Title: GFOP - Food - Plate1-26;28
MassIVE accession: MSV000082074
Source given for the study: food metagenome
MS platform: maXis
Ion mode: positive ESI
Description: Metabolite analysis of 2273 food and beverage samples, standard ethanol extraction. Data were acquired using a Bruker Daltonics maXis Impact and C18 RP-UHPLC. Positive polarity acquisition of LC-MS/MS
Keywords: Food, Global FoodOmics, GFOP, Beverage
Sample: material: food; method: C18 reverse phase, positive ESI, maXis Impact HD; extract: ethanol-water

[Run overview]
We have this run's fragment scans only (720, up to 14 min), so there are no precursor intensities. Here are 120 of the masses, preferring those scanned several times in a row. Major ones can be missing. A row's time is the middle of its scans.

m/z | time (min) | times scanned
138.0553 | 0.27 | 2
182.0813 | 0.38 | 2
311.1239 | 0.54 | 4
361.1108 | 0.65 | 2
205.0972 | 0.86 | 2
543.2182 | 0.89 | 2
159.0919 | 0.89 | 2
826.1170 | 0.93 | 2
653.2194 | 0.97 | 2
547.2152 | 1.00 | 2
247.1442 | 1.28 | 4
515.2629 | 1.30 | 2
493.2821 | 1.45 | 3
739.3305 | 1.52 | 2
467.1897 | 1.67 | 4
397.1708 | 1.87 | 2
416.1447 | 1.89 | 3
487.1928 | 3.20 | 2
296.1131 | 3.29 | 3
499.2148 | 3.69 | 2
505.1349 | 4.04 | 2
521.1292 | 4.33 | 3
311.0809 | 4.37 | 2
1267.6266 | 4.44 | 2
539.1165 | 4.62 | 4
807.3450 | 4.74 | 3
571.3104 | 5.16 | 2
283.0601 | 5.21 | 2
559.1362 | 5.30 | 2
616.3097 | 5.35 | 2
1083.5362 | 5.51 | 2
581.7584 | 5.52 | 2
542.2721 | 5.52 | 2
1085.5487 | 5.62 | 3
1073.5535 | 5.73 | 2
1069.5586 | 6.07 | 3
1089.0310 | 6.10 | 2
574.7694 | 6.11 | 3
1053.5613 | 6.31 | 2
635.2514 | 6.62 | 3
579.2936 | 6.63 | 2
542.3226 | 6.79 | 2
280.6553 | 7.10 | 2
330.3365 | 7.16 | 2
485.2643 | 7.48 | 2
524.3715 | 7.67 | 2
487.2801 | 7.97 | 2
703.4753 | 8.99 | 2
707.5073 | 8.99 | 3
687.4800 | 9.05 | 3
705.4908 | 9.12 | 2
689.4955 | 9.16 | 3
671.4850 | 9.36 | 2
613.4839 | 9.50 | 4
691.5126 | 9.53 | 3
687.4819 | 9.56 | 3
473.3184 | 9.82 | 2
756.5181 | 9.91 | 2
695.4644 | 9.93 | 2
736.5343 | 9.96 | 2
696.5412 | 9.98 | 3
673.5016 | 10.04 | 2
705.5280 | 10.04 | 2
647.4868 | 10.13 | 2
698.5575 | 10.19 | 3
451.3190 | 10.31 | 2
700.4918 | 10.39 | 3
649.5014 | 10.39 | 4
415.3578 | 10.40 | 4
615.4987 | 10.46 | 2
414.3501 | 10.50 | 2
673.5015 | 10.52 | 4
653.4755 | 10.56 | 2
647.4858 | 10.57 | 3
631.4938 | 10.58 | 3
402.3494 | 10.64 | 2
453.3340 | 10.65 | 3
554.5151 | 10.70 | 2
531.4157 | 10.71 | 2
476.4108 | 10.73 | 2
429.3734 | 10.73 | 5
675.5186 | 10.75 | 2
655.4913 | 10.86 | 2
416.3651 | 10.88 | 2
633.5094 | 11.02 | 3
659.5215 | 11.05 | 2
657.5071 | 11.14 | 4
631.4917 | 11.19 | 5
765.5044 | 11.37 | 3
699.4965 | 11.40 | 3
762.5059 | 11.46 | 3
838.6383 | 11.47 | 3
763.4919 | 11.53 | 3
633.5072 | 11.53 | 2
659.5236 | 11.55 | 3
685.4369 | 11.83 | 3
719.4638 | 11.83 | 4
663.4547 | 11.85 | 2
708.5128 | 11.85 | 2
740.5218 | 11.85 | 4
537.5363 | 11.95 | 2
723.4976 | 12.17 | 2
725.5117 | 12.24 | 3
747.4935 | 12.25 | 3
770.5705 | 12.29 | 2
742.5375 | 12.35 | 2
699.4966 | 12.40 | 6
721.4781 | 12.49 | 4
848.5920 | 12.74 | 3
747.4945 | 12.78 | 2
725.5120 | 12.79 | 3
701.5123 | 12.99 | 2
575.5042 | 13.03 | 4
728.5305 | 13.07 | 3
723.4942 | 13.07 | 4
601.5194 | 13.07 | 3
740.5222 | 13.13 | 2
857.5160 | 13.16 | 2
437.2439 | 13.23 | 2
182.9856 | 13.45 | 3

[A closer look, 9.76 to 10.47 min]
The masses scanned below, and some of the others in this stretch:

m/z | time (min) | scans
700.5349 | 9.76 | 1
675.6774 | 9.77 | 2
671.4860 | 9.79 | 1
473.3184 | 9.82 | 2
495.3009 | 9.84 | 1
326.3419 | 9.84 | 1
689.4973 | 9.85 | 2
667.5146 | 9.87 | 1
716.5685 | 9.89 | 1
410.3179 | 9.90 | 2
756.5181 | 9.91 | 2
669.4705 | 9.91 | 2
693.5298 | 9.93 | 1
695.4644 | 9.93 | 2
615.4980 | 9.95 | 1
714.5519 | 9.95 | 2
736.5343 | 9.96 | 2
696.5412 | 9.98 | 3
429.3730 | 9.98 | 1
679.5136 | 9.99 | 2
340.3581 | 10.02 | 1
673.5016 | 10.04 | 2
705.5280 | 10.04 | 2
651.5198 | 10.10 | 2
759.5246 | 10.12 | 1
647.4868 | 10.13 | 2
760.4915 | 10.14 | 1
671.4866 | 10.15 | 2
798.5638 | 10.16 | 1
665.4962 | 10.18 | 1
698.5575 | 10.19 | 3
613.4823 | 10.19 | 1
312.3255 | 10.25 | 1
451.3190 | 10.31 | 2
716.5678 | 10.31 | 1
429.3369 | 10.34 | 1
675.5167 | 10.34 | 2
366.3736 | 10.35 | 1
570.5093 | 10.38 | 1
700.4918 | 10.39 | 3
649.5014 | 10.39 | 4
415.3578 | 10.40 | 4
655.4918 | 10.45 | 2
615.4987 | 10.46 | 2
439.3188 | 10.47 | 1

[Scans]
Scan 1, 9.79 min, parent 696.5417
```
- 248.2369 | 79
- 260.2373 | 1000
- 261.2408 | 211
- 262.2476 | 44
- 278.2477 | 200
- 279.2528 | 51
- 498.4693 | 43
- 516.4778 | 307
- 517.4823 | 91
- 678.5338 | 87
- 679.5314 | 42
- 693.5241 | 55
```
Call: Ion C40H74NO8+, likely [M+H]+ of C40H73NO8; structure open. (p = 0.99). Class: Sphingolipids.
Peak assignments: 248.2369: C17H30N+; 260.2373: C18H30N+; 278.2477: C18H32NO+; 498.4693: C34H60NO+ (loss of C6H14O7); 516.4778: C34H62NO2+ (loss of C6H12O6); 678.5338: C40H72NO7+ (loss of H2O)

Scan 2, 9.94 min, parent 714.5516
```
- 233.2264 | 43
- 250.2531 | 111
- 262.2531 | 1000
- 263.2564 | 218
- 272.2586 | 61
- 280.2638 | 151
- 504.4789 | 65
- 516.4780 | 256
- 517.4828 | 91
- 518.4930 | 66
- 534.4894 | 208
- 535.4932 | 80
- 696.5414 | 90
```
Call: Tentatively the lipid HexCer 34:2;O3 (C40H75NO9, [M+H]+). (p = 0.53).
Peak assignments: 233.2264: C17H29+; 250.2531: C17H32N+; 262.2531: C18H32N+; 272.2586: C16H34NO2+; 280.2638: C18H34NO+; 504.4789: C33H62NO2+; 516.4780: C34H62NO2+ (loss of C6H14O7); 518.4930: C34H64NO2+ (loss of C6H12O7); 534.4894: C34H64NO3+ (loss of C6H12O6); 696.5414: C40H74NO8+ (loss of H2O)

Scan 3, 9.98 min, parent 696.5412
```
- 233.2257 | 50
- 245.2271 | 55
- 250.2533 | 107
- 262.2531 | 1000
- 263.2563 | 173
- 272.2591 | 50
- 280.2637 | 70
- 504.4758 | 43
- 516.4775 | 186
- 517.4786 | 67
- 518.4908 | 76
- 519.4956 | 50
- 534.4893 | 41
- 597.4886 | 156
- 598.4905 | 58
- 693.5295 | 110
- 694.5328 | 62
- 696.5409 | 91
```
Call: Ion C40H74NO8+, likely [M+H]+ of C40H73NO8; structure open. (p = 0.96). Class: Sphingolipids.
Peak assignments: 245.2271: C18H29+; 250.2533: C17H32N+; 262.2531: C18H32N+; 272.2591: C16H34NO2+; 280.2637: C18H34NO+; 516.4775: C34H62NO2+ (loss of C6H12O6); 534.4893: C34H64NO3+ (loss of C6H10O5); 597.4886: C39H65O4+; 696.5409: C40H74NO8+ precursor

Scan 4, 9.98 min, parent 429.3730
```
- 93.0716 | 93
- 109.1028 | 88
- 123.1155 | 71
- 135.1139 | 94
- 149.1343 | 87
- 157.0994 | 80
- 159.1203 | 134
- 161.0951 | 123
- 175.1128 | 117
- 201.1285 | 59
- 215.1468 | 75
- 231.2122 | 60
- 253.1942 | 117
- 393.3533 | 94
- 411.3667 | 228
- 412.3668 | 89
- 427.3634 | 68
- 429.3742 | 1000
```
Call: Composition C29H49O2+; not identified further.

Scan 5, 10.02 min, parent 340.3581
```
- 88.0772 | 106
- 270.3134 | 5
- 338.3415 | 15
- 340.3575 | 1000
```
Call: Composition C22H46NO+; not identified further. A better scan would help confirm this.

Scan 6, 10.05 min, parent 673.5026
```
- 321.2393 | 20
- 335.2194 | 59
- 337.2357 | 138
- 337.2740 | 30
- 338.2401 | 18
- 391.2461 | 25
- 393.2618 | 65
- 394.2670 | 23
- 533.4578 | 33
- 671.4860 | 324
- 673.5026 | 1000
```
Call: Best ion formula, uncertain: C39H70NaO7+.

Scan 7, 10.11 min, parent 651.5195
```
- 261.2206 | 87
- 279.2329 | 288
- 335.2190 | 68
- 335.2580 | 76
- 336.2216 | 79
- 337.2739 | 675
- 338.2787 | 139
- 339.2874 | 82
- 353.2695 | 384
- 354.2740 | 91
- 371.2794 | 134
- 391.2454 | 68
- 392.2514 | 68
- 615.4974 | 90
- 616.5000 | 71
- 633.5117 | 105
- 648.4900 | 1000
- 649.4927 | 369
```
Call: Composition C39H71O7+; not identified further. (p = 0.98).
Peak assignments: 279.2329: C18H31O2+; 335.2580: C21H35O3+; 337.2739: C21H37O3+; 353.2695: C21H37O4+; 371.2794: C21H39O5+; 615.4974: C39H67O5+ (loss of 2 H2O); 633.5117: C39H69O6+ (loss of H2O)

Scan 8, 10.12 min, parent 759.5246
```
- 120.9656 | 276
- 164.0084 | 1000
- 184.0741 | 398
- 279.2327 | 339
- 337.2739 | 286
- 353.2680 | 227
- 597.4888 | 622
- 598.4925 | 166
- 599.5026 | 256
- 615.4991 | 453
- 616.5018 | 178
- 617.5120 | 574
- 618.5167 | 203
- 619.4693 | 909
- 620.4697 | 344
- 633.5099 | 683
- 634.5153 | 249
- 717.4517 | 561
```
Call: Unknown.

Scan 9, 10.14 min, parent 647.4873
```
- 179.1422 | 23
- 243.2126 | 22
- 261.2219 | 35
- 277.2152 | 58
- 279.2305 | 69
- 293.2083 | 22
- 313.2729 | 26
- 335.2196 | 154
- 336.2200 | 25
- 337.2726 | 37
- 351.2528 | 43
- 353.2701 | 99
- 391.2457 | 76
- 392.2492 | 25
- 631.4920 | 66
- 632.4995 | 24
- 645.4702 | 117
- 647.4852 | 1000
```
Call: Best ion formula, uncertain: C37H68NaO7+. A better scan would help confirm this. (p = 0.72).
Peak assignments: 261.2219: C18H29O+; 277.2152: C16H30NaO2+; 279.2305: C16H32NaO2+; 293.2083: C16H30NaO3+; 335.2196: C18H32NaO4+; 337.2726: C19H38NaO3+; 351.2528: C21H35O4+; 353.2701: C21H37O4+; 391.2457: C21H36NaO5+; 647.4852: C37H68NaO7+ precursor

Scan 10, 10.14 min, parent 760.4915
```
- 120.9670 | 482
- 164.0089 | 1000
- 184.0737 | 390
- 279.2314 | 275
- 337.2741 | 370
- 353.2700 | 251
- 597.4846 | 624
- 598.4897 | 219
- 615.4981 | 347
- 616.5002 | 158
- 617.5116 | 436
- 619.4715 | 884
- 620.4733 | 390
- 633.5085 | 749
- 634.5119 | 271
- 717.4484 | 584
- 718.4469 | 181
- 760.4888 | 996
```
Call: Best ion formula, uncertain: C43H71NO8P+. (p = 0.68).
Peak assignments: 184.0737: C5H15NO4P+; 279.2314: C18H31O2+; 337.2741: C21H37O3+; 353.2700: C21H37O4+; 615.4981: C39H67O5+ (loss of C4H4NO3P); 717.4484: C41H66O8P+ (loss of C2H5N); 718.4469: C40H65NO8P+ (loss of C3H6); 760.4888: C43H71NO8P+ precursor

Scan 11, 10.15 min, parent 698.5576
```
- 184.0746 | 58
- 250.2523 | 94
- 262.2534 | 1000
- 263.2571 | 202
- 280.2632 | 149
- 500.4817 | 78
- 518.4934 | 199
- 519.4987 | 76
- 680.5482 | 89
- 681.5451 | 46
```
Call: Ion C40H76NO8+, likely [M+H]+ of C40H75NO8; structure open. (p = 0.98). Class: Sphingolipids.
Peak assignments: 262.2534: C18H32N+; 280.2632: C18H34NO+; 518.4934: C34H64NO2+ (loss of C6H12O6); 680.5482: C40H74NO7+ (loss of H2O)

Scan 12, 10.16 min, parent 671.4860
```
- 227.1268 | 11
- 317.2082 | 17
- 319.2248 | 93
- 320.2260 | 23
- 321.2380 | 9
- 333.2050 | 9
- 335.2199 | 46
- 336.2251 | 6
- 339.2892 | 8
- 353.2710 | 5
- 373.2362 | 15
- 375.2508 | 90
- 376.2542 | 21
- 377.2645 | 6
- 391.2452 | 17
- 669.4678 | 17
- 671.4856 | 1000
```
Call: Best ion formula, uncertain: C39H68NaO7+.
Peak assignments: 227.1268: C10H20NaO4+; 319.2248: C18H32NaO3+; 333.2050: C18H30NaO4+; 335.2199: C18H32NaO4+; 339.2892: C21H39O3+; 373.2362: C21H34NaO4+; 375.2508: C21H36NaO4+; 391.2452: C21H36NaO5+; 671.4856: C39H68NaO7+ precursor

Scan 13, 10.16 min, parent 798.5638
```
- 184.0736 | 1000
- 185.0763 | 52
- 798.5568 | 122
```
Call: Ion C44H81NO9P+, likely [M+H]+ of C44H80NO9P; structure open. (p = 0.82). Class: Glycerophospholipids.
Peak assignments: 184.0736: C5H15NO4P+; 798.5568: C44H81NO9P+ precursor

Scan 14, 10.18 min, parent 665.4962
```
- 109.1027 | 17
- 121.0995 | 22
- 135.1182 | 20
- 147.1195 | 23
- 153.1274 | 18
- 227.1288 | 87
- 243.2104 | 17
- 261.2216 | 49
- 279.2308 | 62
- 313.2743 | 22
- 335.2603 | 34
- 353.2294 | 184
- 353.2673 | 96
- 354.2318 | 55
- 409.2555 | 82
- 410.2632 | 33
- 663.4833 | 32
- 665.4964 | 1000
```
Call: Best ion formula, uncertain: C37H70NaO8+. This ion alone may not settle the call. (p = 0.68).
Peak assignments: 153.1274: C10H17O+; 227.1288: C12H19O4+; 243.2104: C18H27+; 261.2216: C18H29O+; 279.2308: C16H32NaO2+; 313.2743: C19H37O3+; 353.2294: C18H34NaO5+; 353.2673: C19H38NaO4+; 409.2555: C21H38NaO6+; 665.4964: C37H70NaO8+ precursor

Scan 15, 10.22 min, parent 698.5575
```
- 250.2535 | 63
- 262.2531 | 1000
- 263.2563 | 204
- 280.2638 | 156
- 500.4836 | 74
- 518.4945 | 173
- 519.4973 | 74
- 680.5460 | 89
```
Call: Ion C40H76NO8+, likely [M+H]+ of C40H75NO8; structure open. (p = 0.99). Class: Sphingolipids.
Peak assignments: 250.2535: C17H32N+; 262.2531: C18H32N+; 280.2638: C18H34NO+; 500.4836: C34H62NO+ (loss of C6H14O7); 518.4945: C34H64NO2+ (loss of C6H12O6); 680.5460: C40H74NO7+ (loss of H2O)

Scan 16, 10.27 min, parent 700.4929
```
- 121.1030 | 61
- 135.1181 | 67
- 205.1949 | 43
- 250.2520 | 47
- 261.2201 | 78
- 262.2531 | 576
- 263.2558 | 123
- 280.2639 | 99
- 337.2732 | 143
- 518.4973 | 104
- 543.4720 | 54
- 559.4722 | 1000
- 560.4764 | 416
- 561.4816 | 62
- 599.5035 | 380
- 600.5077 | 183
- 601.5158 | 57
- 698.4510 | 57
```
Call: Fragments are those of a phosphatidylethanolamine. Mass fits PE 33:3, C38H70NO8P, as [M+H]+.
Peak assignments: 135.1181: C10H15+; 205.1949: C15H25+; 262.2531: C18H32N+; 280.2639: C18H34NO+; 559.4722: C36H63O4+ (loss of C2H8NO4P)

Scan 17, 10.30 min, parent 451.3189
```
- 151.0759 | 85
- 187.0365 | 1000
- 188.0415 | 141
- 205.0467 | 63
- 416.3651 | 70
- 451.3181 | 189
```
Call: Best ion formula, uncertain: C28H44NaO3+. This ion alone may not settle the call. (p = 0.54).
Peak assignments: 151.0759: C9H11O2+; 187.0365: C9H8NaO3+; 451.3181: C28H44NaO3+ precursor

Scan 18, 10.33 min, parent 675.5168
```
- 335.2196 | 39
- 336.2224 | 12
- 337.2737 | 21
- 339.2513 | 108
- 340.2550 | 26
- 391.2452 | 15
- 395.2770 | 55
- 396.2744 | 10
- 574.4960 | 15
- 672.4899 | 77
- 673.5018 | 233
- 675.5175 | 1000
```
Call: Best ion formula, uncertain: C39H72NaO7+.

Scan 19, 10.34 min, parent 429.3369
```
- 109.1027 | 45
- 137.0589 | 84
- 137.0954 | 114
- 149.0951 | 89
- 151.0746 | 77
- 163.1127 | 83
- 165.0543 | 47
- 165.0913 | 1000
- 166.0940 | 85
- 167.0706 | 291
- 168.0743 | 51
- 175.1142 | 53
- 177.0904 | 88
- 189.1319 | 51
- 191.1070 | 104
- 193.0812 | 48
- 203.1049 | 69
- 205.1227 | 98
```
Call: Formula candidates: C28H45O3+, score 0.12.

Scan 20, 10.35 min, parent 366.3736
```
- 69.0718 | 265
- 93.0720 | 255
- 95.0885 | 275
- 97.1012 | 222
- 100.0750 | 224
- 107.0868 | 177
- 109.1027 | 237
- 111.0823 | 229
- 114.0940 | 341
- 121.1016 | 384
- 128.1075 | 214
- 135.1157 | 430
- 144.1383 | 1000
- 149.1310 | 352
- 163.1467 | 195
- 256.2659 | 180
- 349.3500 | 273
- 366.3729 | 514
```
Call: Composition C24H48NO+; not identified further. A better scan would help confirm this.

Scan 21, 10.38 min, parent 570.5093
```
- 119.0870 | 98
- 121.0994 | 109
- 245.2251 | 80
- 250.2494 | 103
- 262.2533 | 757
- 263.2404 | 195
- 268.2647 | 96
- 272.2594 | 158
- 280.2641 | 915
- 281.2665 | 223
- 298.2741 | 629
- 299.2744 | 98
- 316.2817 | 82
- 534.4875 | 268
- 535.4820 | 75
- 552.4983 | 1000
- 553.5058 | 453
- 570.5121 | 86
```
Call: Ion C34H68NO5+, likely [M+H]+ of C34H67NO5; structure open. (p = 0.98).
Peak assignments: 262.2533: C18H32N+; 268.2647: C17H34NO+; 272.2594: C16H34NO2+; 280.2641: C18H34NO+; 298.2741: C18H36NO2+; 534.4875: C34H64NO3+ (loss of 2 H2O); 552.4983: C34H66NO4+ (loss of H2O); 570.5121: C34H68NO5+ precursor

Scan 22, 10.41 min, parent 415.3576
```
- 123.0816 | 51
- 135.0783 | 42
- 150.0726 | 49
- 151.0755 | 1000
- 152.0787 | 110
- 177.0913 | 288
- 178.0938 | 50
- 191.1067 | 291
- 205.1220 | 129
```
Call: Best ion formula, uncertain: C28H47O2+. (p = 0.87). Class: Prenol lipids.
Structure candidates for C28H46O2 [M+H]+, most likely first: CC(C)=CCCC(C)CCCC(C)CCCC1(C)CCc2cc(O)c(C)c(C)c2O1 28%; CC(C)=CCCC(C)CCCC(C)CCCC1(C)CCc2c(C)c(O)cc(C)c2O1 13%; something else 59%
Peak assignments: 123.0816: C8H11O+; 151.0755: C9H11O2+; 177.0913: C11H13O2+; 191.1067: C12H15O2+; 205.1220: C13H17O2+

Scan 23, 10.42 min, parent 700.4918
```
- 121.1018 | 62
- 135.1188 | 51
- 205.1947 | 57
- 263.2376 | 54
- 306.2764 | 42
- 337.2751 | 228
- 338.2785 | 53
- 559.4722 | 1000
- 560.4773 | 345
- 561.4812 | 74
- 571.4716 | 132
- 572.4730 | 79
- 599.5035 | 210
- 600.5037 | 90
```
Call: Lipid: PE 33:3 (C38H70NO8P, [M+H]+).
Peak assignments: 121.1018: C9H13+; 205.1947: C15H25+; 263.2376: C18H31O+; 337.2751: C21H37O3+; 559.4722: C36H63O4+ (loss of C2H8NO4P); 571.4716: C37H63O4+

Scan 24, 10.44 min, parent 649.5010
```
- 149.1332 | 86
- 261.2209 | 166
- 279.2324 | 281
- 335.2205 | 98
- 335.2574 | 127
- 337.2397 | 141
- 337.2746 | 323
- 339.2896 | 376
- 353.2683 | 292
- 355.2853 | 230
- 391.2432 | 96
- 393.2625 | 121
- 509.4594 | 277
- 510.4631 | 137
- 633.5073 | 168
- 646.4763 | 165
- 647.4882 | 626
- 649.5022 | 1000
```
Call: Best ion formula, uncertain: C37H70NaO7+. A better scan would help confirm this. (p = 0.74).
Peak assignments: 149.1332: C11H17+; 261.2209: C18H29O+; 279.2324: C18H31O2+; 335.2205: C18H32NaO4+; 335.2574: C19H36NaO3+; 337.2746: C21H37O3+; 339.2896: C21H39O3+; 355.2853: C21H39O4+; 393.2625: C21H38NaO5+; 649.5022: C37H70NaO7+ precursor

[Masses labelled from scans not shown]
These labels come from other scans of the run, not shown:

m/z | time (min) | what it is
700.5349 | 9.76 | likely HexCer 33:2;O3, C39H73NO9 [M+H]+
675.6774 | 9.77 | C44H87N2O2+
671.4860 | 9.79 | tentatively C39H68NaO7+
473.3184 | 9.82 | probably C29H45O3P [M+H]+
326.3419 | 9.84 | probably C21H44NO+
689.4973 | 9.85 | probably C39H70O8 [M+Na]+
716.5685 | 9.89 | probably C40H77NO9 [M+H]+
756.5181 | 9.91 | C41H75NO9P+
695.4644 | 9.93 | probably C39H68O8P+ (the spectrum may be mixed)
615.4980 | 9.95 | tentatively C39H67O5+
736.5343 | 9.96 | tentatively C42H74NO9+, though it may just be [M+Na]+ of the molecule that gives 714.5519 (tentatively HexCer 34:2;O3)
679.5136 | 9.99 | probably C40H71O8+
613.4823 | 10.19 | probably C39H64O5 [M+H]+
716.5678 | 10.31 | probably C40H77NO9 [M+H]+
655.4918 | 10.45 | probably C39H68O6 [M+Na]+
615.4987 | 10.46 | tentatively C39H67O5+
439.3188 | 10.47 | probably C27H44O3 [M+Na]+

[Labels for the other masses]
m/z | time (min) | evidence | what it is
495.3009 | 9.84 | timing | probably [M+Na]+ of the molecule that gives 473.3184 (C29H45O3P)
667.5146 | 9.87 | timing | probably [M+H]+ of the molecule that gives 689.4973 (C39H70O8)
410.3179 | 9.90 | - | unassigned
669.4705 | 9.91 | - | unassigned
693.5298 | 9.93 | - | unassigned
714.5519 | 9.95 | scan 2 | tentatively HexCer 34:2;O3, C40H75NO9 [M+H]+
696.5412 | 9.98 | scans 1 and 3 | probably C40H73NO8 [M+H]+
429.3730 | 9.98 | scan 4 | probably C29H49O2+
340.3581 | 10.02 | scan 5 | probably C22H46NO+
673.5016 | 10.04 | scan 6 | tentatively C39H70NaO7+
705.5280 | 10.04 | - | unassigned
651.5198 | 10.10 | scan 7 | C39H71O7+
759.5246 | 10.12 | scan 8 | unassigned
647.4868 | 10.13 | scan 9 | tentatively C37H68NaO7+
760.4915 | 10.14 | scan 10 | tentatively C43H71NO8P+
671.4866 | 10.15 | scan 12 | tentatively C39H68NaO7+
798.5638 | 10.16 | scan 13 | probably C44H80NO9P [M+H]+
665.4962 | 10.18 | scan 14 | tentatively C37H70NaO8+
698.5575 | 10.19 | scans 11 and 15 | probably C40H75NO8 [M+H]+
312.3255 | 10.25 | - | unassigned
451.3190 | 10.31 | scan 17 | tentatively C28H44NaO3+
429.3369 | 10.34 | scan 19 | unassigned
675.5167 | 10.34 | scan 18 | tentatively C39H72NaO7+
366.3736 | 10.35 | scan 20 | probably C24H48NO+
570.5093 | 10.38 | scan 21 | probably C34H67NO5 [M+H]+
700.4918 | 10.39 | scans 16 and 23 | PE 33:3, C38H70NO8P [M+H]+
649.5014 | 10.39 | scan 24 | tentatively C37H70NaO7+
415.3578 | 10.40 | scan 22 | tentatively C28H47O2+

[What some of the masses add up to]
- At 9.82 min, 2 masses probably come from one molecule, C29H45O3P: 473.3184 [M+H]+ and 495.3009 [M+Na]+.
- At 9.85 min, 2 masses probably come from one molecule, C39H70O8: 689.4973 [M+Na]+ and 667.5146 [M+H]+.